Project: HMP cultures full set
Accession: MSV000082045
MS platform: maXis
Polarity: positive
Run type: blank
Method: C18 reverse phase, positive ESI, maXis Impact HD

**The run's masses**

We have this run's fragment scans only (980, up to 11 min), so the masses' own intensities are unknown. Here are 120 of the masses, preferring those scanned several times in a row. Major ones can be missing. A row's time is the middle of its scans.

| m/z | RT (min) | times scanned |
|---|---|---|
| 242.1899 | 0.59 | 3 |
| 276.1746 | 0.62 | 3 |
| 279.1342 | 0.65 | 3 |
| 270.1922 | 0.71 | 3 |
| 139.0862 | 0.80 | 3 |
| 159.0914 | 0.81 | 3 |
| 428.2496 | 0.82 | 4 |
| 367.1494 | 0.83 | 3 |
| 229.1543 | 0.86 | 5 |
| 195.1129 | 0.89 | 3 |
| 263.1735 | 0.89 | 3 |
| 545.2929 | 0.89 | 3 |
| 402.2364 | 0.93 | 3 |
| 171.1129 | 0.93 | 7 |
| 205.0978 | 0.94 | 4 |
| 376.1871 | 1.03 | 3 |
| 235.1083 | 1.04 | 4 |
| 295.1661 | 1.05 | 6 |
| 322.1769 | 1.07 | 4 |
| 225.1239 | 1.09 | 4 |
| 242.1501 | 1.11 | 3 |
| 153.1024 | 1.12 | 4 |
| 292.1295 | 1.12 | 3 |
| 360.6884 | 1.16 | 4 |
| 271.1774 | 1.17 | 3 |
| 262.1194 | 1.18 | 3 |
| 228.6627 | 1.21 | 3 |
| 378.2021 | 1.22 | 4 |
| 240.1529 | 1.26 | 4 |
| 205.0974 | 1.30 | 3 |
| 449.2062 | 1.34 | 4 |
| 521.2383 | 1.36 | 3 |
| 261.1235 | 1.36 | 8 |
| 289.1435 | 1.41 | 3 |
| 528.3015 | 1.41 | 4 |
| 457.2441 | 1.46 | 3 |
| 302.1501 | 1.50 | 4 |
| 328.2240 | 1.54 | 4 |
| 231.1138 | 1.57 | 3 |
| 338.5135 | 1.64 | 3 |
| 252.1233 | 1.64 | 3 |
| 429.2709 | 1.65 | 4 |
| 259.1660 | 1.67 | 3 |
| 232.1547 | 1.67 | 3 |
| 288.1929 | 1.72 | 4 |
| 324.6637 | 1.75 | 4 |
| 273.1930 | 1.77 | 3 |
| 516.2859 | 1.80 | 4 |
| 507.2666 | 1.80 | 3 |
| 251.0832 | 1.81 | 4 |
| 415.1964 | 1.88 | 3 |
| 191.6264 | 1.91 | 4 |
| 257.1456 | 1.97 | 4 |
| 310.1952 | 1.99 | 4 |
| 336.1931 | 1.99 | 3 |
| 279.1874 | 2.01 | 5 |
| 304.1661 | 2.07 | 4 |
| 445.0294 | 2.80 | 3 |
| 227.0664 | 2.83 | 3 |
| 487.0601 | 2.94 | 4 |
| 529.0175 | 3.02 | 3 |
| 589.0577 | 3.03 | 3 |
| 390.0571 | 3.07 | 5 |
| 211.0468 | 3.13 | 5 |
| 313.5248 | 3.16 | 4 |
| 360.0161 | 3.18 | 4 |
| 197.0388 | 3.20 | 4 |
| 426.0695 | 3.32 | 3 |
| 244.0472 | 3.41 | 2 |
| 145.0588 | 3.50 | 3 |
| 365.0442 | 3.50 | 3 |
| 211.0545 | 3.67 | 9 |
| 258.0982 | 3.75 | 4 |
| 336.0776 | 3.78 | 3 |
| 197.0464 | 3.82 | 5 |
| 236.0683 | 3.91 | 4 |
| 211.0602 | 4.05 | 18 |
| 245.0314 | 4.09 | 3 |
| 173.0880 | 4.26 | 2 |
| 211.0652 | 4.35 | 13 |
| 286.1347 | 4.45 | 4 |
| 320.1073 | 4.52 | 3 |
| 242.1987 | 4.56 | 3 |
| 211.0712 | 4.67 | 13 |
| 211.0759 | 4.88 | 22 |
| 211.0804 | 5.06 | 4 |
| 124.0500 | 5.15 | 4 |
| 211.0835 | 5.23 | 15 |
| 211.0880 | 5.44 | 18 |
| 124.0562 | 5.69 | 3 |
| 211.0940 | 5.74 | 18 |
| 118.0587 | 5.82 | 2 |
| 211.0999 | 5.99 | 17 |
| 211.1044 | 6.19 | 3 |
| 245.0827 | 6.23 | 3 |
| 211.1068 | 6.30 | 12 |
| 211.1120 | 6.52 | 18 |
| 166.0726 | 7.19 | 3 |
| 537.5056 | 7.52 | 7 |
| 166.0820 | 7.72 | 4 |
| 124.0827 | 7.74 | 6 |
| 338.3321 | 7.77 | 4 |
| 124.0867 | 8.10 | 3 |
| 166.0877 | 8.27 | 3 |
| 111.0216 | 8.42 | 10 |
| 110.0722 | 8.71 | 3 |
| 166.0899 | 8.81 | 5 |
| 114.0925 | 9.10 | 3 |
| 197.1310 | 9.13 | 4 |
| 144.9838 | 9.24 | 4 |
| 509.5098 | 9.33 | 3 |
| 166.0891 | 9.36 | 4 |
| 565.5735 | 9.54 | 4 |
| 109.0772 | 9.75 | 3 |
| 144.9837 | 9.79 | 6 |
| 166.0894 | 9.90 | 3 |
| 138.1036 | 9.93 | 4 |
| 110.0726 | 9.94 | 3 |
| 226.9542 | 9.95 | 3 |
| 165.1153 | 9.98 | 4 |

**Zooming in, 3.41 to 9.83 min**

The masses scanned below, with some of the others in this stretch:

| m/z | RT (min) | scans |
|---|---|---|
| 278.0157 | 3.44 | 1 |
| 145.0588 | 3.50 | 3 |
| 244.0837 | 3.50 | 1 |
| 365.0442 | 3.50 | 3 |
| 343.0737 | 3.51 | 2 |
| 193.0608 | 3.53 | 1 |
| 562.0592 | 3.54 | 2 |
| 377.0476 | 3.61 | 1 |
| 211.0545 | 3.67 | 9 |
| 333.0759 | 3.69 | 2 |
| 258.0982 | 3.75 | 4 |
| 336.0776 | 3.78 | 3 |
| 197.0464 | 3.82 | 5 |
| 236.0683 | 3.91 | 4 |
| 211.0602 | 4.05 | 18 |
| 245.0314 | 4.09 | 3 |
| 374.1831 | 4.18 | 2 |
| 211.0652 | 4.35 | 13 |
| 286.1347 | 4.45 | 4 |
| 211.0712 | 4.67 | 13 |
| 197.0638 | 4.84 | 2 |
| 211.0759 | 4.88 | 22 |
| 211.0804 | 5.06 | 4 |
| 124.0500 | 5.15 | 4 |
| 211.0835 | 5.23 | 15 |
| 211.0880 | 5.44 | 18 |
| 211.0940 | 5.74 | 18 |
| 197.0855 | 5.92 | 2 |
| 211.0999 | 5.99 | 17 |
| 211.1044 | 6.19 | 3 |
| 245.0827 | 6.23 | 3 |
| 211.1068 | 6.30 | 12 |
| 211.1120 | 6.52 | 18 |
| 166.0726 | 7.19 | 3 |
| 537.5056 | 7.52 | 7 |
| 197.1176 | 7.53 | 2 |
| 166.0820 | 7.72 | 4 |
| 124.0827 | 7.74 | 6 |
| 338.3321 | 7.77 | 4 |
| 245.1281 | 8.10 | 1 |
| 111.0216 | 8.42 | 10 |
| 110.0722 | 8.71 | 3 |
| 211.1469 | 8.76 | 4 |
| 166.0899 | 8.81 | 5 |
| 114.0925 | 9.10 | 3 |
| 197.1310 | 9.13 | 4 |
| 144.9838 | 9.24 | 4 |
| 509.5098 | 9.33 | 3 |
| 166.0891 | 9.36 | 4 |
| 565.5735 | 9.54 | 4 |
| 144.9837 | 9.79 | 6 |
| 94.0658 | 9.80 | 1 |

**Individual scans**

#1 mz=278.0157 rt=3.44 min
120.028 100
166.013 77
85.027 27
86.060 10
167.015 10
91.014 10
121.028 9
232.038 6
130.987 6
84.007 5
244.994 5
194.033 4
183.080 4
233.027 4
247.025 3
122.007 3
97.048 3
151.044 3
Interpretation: Small ions: 86.060 C4H8NO+, 84.007 C3H2NO2+. Formula candidates: C9H12NO5S2+, score 0.46.

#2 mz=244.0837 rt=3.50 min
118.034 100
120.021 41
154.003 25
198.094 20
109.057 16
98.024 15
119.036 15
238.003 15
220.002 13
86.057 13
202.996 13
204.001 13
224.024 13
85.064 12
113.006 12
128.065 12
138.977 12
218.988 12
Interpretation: Small ions: 98.024 C4H4NO2+.

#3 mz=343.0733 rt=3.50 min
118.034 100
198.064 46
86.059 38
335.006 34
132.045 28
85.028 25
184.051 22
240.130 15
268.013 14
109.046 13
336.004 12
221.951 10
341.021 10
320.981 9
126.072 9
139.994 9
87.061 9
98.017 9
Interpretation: Small ions: 86.059 C4H8NO+, 85.028 C4H5O2+.

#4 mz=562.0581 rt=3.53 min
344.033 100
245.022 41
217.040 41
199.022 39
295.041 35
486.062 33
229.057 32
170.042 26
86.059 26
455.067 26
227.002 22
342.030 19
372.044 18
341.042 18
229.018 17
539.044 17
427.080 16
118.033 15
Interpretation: Small ions: 86.059 C4H8NO+.

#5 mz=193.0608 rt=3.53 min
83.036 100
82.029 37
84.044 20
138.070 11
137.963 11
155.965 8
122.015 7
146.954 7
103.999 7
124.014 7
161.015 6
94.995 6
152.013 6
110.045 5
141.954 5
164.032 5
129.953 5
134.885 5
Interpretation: Best ion formula, uncertain: C9H9N2O3+.
Candidates for C9H8N2O3 [M+H]+, with the chance of each: pyrrol-1-yl 1H-pyrrol-2-yl carbonate, O=C(Oc1ccc[nH]1)On1cccc1: 0.05 | bis(2-hydroxypyrrol-2-yl)methanone, O=C(C1(O)C=CC=N1)C1(O)C=CC=N1: 0.04 | bis(1H-pyrrol-2-yl) carbonate, O=C(Oc1ccc[nH]1)Oc1ccc[nH]1: 0.04 | none of these: 0.87
Peak assignments: 82.029 = C4H4NO+ loss of C5H5NO2 | 84.044 = C4H6NO+ loss of C5H3NO2

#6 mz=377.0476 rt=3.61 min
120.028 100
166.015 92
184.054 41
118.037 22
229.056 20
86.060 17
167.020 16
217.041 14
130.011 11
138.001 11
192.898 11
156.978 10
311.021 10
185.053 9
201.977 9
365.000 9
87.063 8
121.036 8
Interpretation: Small ions: 86.060 C4H8NO+. Formula candidates: C13H17N2O7S2+, score 0.13.

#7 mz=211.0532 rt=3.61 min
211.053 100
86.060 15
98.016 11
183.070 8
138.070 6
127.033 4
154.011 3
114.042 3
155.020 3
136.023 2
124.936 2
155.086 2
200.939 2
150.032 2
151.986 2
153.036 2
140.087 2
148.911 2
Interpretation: Small ions: 86.060 C4H8NO+.

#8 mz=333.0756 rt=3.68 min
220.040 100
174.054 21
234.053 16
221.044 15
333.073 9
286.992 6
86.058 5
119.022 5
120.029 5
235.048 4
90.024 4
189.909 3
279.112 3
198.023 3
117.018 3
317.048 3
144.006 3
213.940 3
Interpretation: Formula candidates: C12H17N2O7S+, score 0.09.

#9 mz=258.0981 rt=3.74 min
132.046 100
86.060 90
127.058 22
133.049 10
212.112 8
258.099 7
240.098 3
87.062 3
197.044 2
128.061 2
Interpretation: Small ions: 86.060 C4H8NO+. Formula candidates: C12H20NOS2+, score 0.10.

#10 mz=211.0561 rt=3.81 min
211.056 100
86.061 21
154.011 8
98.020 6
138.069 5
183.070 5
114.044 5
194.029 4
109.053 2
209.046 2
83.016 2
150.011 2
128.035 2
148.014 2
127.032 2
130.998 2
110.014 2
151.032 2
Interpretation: Mass differences fit NH3 to 194.029. Small ions: 86.061 C4H8NO+.

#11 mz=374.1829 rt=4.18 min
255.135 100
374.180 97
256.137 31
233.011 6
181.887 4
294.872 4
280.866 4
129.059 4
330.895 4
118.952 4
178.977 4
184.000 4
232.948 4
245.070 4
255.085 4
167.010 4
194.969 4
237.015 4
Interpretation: Best ion formula, uncertain: C21H25N3NaO2+.

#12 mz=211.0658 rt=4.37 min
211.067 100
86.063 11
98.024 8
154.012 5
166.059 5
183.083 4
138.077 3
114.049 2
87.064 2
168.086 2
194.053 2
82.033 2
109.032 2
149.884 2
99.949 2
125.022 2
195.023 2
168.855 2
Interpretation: No annotation.

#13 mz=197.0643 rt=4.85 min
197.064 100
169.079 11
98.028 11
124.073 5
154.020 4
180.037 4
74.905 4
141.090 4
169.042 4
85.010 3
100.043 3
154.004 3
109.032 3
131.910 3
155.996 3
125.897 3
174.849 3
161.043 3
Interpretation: Mass differences fit NH3 to 180.037, 2 H2O to 161.043.

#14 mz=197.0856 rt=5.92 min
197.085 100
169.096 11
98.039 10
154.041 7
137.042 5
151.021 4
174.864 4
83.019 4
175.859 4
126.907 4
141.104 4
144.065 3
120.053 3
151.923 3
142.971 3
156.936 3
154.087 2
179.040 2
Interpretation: No annotation.

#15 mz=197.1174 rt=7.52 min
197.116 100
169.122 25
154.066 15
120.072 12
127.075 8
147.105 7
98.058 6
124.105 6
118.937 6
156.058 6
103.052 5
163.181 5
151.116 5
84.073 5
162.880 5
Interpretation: Best ion formula, uncertain: C11H17O3+.

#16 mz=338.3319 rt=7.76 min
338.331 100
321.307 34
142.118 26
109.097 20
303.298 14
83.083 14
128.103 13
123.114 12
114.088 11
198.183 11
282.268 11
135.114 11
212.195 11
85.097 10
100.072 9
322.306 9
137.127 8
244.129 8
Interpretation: Mass differences fit C4H8 to 282.268.

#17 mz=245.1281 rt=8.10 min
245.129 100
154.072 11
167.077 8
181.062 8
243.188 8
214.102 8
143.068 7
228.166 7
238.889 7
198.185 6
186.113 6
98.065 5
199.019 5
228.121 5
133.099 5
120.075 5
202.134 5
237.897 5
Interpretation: Likely formula C14H16N2O2 ([M+H]+, ion C14H17N2O2+).

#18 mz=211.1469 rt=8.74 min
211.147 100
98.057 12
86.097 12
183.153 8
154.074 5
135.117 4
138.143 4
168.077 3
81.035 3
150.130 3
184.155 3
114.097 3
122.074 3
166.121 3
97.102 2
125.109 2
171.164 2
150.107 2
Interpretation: Small ions: 135.117 C10H15+, 97.102 C7H13+, 86.097 C5H12N+. Often a marker: 86.097 (leucine or isoleucine immonium); isomers are possible.

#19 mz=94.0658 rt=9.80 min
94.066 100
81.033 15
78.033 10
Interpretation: Best ion formula, uncertain: C6H8N+. May be an in-source fragment.

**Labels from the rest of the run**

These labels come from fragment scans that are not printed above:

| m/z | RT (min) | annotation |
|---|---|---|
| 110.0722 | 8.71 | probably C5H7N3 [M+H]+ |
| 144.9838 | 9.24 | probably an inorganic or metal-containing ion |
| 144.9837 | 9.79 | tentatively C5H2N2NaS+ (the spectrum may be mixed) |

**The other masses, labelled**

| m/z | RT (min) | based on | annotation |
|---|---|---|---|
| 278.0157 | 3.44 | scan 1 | unlabelled |
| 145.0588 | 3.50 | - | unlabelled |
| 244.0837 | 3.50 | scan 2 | unlabelled |
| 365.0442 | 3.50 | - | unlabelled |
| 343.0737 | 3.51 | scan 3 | unlabelled |
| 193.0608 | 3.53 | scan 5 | tentatively C9H9N2O3+ |
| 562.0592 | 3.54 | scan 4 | unlabelled |
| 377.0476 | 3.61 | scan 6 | unlabelled |
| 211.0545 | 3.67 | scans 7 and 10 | unlabelled |
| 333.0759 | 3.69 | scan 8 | unlabelled |
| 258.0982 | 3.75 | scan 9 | unlabelled |
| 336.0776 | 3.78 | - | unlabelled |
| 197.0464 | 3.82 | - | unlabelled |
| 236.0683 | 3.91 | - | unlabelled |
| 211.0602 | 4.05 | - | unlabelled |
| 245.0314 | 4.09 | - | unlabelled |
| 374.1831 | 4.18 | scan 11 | tentatively C21H25N3NaO2+ |
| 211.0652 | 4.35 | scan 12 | unlabelled |
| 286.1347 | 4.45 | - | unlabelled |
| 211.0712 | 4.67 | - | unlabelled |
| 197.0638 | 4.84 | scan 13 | unlabelled |
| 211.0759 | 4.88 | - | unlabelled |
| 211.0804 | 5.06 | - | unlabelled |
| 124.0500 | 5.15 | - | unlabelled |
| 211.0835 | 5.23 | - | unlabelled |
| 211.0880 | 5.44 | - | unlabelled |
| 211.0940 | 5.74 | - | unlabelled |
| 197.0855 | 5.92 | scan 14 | unlabelled |
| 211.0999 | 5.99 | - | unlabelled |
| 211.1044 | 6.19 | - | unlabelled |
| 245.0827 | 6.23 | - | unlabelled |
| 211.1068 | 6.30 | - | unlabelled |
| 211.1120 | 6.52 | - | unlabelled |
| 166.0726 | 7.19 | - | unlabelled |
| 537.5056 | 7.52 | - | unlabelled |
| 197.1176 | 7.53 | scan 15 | tentatively C11H17O3+ |
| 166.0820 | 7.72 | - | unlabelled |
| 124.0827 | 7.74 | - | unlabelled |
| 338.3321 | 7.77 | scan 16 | unlabelled |
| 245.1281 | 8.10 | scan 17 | probably C14H16N2O2 [M+H]+ |
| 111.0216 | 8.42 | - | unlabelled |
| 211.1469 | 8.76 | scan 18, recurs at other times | unlabelled (perhaps background, or a peak's tail) |
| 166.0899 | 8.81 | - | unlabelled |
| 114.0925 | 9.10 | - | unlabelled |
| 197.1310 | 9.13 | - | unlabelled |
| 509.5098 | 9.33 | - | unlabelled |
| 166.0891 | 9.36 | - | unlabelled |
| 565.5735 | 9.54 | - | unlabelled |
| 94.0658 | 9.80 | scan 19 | tentatively C6H8N+ |